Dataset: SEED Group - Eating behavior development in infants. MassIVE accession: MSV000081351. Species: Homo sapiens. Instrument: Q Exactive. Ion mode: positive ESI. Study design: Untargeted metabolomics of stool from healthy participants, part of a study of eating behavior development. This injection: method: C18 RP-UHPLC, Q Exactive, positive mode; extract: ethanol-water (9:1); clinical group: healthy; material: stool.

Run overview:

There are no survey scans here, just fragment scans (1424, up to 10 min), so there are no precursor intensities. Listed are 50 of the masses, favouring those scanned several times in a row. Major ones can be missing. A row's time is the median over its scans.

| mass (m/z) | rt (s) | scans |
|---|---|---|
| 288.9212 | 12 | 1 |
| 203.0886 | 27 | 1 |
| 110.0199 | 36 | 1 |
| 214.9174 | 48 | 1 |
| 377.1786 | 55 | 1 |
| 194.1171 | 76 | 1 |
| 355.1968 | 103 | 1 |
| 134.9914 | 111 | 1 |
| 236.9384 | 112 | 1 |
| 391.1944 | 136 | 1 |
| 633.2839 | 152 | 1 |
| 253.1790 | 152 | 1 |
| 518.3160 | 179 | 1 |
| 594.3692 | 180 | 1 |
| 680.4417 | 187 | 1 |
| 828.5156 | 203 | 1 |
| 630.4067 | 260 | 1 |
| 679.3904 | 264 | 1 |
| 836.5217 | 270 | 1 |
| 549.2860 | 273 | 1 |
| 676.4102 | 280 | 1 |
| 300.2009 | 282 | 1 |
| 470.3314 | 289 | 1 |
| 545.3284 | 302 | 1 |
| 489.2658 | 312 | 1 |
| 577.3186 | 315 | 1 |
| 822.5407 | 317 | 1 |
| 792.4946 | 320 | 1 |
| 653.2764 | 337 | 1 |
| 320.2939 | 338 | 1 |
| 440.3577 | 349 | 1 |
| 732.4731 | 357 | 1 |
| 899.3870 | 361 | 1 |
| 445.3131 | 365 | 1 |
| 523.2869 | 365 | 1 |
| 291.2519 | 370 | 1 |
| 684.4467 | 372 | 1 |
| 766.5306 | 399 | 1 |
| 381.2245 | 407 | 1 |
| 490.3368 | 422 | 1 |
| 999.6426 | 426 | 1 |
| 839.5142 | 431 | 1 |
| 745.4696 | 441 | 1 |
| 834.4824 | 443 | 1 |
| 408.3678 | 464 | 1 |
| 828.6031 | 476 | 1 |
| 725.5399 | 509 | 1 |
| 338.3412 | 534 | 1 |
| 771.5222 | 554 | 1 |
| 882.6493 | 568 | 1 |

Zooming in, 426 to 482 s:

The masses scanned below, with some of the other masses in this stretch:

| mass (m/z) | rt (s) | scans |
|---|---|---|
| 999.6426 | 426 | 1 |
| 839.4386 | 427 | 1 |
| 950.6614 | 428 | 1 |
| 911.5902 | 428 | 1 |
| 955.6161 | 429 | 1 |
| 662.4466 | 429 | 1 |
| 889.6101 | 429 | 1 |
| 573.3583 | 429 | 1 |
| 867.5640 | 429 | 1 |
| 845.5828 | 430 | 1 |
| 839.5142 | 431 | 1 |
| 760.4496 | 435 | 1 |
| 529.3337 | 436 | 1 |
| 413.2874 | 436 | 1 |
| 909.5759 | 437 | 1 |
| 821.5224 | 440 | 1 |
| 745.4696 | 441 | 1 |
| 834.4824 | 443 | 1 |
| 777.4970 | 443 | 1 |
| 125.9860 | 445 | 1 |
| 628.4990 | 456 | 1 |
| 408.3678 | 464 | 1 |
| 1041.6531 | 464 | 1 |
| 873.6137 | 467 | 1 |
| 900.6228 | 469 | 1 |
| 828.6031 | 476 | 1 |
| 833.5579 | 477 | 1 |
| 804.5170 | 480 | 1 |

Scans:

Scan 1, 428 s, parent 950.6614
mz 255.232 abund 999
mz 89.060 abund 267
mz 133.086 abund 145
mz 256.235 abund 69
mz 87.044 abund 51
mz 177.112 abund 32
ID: Likely CCCCCCCCCCCCCC(=O)OCCOCCOCCOCCOCCOCCOCCOCCOCCOCCOCCOCCOCCOCCOCCOCCO or a close isomer (C46H92O18, [M+NH4]+).
Peak assignments:
- 87.044 C4H7O2+
- 89.060 C4H9O2+
- 255.232 C16H31O2+

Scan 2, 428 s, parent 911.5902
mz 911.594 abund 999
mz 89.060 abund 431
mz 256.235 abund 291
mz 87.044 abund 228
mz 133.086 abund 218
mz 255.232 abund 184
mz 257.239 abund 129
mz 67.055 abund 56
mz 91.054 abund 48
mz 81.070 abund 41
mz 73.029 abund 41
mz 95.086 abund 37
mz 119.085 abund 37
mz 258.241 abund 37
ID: Likely CCCCCCCCCCCCCC(=O)OCCOCCOCCOCCOCCOCCOCCOCCOCCOCCOCCOCCOCCOCCOCCO or a close isomer (C44H88O17, [M+Na]+). Another ion of the same compound would help confirm this.
Peak assignments:
- 67.055 C5H7+
- 73.029 C3H5O2+
- 81.070 C6H9+
- 87.044 C4H7O2+
- 89.060 C4H9O2+
- 91.054 C7H7+
- 95.086 C7H11+
- 119.085 C9H11+
- 255.232 C16H31O2+
- 911.594 C44H88NaO17+ (precursor)

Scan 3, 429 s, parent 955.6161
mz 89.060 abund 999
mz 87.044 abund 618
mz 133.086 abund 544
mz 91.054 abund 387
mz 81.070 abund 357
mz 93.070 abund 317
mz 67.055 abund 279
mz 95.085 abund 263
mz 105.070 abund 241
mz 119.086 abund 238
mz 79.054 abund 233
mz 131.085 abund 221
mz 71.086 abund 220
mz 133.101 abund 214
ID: Comes out with scan 1, and together they fit one molecule, C46H92O18, as [M+NH4]+ there and [M+Na]+ here. Tentatively CCCCCCCCCCCCCC(=O)OCCOCCOCCOCCOCCOCCOCCOCCOCCOCCOCCOCCOCCOCCOCCOCCO or a related isomer (C46H92O18, [M+Na]+). Another ion of the same compound would help confirm this.
Peak assignments:
- 67.055 C5H7+
- 71.086 C5H11+
- 79.054 C6H7+
- 81.070 C6H9+
- 87.044 C4H7O2+
- 89.060 C4H9O2+
- 91.054 C7H7+
- 93.070 C7H9+
- 95.085 C7H11+
- 105.070 C8H9+
- 119.086 C9H11+
- 131.085 C10H11+

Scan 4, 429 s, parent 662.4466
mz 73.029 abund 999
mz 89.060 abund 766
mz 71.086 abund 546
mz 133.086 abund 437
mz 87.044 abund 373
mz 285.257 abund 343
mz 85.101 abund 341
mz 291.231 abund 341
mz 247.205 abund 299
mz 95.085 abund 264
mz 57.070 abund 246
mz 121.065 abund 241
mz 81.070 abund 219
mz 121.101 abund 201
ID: Tentatively CCCCCCCCCc1ccc(OCCOCCOCCOCCOCCOCCOCCOCCOCCC(=O)O)cc1 or a related isomer (C34H60O11, [M+NH4]+).
Structure candidates for C34H60O11 [M+NH4]+, most likely first:
- CCCCCCCCCc1ccc(OCCOCCOCCOCCOCCOCCOCCOCCOCCC(=O)O)cc1 0.35
- CCCCCCCCCc1ccc(OCCOCCOCCOCCOCCOCCOCCOCCOCC(=O)OC)cc1 0.07
- not listed 0.58
Peak assignments:
- 57.070 C4H9+
- 71.086 C5H11+
- 73.029 C3H5O2+
- 81.070 C6H9+
- 85.101 C6H13+
- 87.044 C4H7O2+
- 89.060 C4H9O2+
- 95.085 C7H11+
- 121.065 C8H9O+
- 121.101 C9H13+
- 247.205 C17H27O+
- 285.257 C21H33+
- 291.231 C19H31O2+

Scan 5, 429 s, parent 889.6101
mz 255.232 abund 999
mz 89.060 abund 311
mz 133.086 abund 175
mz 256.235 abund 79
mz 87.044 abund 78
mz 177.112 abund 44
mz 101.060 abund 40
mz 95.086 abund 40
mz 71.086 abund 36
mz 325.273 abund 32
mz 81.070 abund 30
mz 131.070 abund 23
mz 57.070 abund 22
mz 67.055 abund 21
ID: Appears at about the same time as scan 2, and the two masses fit one molecule, C44H88O17, as [M+Na]+ there and [M+H]+ here. Tentatively CCCCCCCCCCCCCC(=O)OCCOCCOCCOCCOCCOCCOCCOCCOCCOCCOCCOCCOCCOCCOCCO or a related isomer (C44H88O17, [M+H]+). A better scan would help confirm this.
Peak assignments:
- 87.044 C4H7O2+
- 89.060 C4H9O2+
- 95.086 C7H11+
- 101.060 C5H9O2+
- 177.112 C8H17O4+
- 255.232 C16H31O2+

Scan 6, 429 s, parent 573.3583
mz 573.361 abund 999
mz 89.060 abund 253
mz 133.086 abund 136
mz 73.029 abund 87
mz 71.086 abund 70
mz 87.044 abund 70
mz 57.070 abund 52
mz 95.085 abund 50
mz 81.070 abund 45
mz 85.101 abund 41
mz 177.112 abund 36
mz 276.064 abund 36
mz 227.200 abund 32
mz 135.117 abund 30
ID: C28H54NaO10+; most likely C28H54O10 as [M+Na]+. No structure assigned.
Peak assignments:
- 57.070 C4H9+
- 71.086 C5H11+
- 73.029 C3H5O2+
- 81.070 C6H9+
- 85.101 C6H13+
- 87.044 C4H7O2+
- 89.060 C4H9O2+
- 95.085 C7H11+
- 135.117 C10H15+
- 177.112 C8H17O4+
- 227.200 C14H27O2+
- 573.361 C28H54NaO10+ (precursor)

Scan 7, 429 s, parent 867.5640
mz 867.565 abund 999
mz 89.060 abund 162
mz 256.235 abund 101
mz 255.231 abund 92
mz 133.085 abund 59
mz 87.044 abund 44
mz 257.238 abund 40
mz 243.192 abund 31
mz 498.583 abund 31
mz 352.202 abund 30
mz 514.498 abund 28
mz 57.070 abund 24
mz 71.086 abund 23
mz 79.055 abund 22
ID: Tentatively CCCCCCCCCCCCCC(=O)OCCOCCOCCOCCOCCOCCOCCOCCOCCOCCOCCOCCOCCOCCO or a related isomer (C42H84O16, [M+Na]+). Another ion of the same compound would help confirm this.
Peak assignments:
- 57.070 C4H9+
- 71.086 C5H11+
- 79.055 C6H7+
- 87.044 C4H7O2+
- 89.060 C4H9O2+
- 255.231 C16H31O2+
- 867.565 C42H84NaO16+ (precursor)

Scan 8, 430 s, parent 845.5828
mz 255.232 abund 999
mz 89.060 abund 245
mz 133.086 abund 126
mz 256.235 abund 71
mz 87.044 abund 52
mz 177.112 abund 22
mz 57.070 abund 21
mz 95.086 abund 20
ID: Appears at about the same time as scan 7, and together they fit one molecule, C42H84O16, as [M+Na]+ there and [M+H]+ here. Tentatively CCCCCCCCCCCCCC(=O)OCCOCCOCCOCCOCCOCCOCCOCCOCCOCCOCCOCCOCCOCCO or a related isomer (C42H84O16, [M+H]+).
Peak assignments:
- 87.044 C4H7O2+
- 89.060 C4H9O2+
- 255.232 C16H31O2+

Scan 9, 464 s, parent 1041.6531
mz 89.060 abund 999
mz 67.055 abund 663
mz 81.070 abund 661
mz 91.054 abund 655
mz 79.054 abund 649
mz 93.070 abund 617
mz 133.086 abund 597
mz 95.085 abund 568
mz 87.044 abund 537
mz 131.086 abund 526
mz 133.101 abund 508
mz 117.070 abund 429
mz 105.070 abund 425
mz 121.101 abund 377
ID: By mass alone: 131.086 C10H11+, 121.101 C9H13+, 117.070 C9H9+, 105.070 C8H9+, 95.085 C7H11+, 93.070 C7H9+, 91.054 C7H7+, 89.060 C4H9O2+, 87.044 C4H7O2+, 81.070 C6H9+, 79.054 C6H7+, 67.055 C5H7+. Possible markers: 91.054 (benzyl or tropylium), 89.060 (polyethylene glycol unit). No confident formula. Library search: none.

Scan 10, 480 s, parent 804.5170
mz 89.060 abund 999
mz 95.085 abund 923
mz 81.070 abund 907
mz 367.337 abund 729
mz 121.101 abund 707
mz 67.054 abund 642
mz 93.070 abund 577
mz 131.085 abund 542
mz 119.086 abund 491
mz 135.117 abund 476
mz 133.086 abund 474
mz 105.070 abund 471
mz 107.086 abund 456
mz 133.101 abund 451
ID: By mass alone: 135.117 C10H15+, 131.085 C10H11+, 121.101 C9H13+, 119.086 C9H11+, 107.086 C8H11+, 105.070 C8H9+, 95.085 C7H11+, 93.070 C7H9+, 89.060 C4H9O2+, 81.070 C6H9+, 67.054 C5H7+. Possible markers: 89.060 (polyethylene glycol unit). No confident formula. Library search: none.

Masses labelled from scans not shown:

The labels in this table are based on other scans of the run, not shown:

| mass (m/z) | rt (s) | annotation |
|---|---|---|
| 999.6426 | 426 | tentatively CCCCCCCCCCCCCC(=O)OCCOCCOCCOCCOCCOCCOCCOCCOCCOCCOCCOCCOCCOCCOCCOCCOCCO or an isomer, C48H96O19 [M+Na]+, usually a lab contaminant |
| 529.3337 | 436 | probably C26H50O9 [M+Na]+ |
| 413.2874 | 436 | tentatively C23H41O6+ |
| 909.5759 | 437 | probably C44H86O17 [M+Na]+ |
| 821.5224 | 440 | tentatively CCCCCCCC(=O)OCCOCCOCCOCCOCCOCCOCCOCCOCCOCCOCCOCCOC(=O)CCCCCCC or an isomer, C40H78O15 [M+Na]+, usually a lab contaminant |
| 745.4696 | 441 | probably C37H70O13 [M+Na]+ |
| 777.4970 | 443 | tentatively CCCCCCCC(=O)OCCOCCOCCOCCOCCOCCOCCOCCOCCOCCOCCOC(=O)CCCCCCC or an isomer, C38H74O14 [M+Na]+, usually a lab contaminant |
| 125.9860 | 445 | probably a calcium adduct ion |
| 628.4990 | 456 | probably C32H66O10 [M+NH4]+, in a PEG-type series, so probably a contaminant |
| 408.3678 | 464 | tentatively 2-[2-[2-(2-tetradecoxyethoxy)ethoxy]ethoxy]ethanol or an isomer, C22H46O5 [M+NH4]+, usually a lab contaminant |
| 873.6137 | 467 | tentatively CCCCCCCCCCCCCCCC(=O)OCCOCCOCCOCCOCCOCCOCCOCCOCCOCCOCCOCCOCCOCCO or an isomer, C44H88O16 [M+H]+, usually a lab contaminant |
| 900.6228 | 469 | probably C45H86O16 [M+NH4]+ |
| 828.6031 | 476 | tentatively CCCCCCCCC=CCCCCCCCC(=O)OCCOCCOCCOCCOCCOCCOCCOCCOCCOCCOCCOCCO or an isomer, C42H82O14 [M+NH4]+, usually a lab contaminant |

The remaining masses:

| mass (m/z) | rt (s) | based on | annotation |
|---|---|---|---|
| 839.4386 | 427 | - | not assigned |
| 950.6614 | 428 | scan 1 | likely CCCCCCCCCCCCCC(=O)OCCOCCOCCOCCOCCOCCOCCOCCOCCOCCOCCOCCOCCOCCOCCOCCO or an isomer, C46H92O18 [M+NH4]+, usually a lab contaminant |
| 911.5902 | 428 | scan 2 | likely CCCCCCCCCCCCCC(=O)OCCOCCOCCOCCOCCOCCOCCOCCOCCOCCOCCOCCOCCOCCOCCO or an isomer, C44H88O17 [M+Na]+, usually a lab contaminant |
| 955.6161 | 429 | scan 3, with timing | probably [M+Na]+ of the molecule that gives 950.6614 (C46H92O18), usually a lab contaminant |
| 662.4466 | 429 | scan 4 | tentatively CCCCCCCCCc1ccc(OCCOCCOCCOCCOCCOCCOCCOCCOCCC(=O)O)cc1 or an isomer, C34H60O11 [M+NH4]+, usually a lab contaminant |
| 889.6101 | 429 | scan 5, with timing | probably [M+H]+ of the molecule that gives 911.5902 (C44H88O17), usually a lab contaminant |
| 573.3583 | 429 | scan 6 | probably C28H54O10 [M+Na]+ |
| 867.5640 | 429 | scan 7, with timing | probably [M+Na]+ of the molecule that gives 845.5828 (C42H84O16), usually a lab contaminant |
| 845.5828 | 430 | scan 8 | tentatively CCCCCCCCCCCCCC(=O)OCCOCCOCCOCCOCCOCCOCCOCCOCCOCCOCCOCCOCCOCCO or an isomer, C42H84O16 [M+H]+, usually a lab contaminant |
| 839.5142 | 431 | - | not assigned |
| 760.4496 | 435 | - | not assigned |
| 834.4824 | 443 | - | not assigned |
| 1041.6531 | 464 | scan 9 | not assigned |
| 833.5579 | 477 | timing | probably [M+Na]+ of the molecule that gives 828.6031 (C42H82O14), usually a lab contaminant |
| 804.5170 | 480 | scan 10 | not assigned |

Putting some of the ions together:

- At 428 s, 2 masses probably come from one molecule, likely CCCCCCCCCCCCCC(=O)OCCOCCOCCOCCOCCOCCOCCOCCOCCOCCOCCOCCOCCOCCOCCOCCO or an isomer (C46H92O18), usually a lab contaminant: 950.6614 [M+NH4]+ and 955.6161 [M+Na]+.
- At 428 s, 2 masses probably come from one molecule, likely CCCCCCCCCCCCCC(=O)OCCOCCOCCOCCOCCOCCOCCOCCOCCOCCOCCOCCOCCOCCOCCO or an isomer (C44H88O17), usually a lab contaminant: 911.5902 [M+Na]+ and 889.6101 [M+H]+.
- At 430 s, 2 masses probably come from one molecule, tentatively CCCCCCCCCCCCCC(=O)OCCOCCOCCOCCOCCOCCOCCOCCOCCOCCOCCOCCOCCOCCO or an isomer (C42H84O16), usually a lab contaminant: 845.5828 [M+H]+ and 867.5640 [M+Na]+.
- At 476 s, 2 masses probably come from one molecule, tentatively CCCCCCCCC=CCCCCCCCC(=O)OCCOCCOCCOCCOCCOCCOCCOCCOCCOCCOCCOCCO or an isomer (C42H82O14), usually a lab contaminant: 828.6031 [M+NH4]+ and 833.5579 [M+Na]+.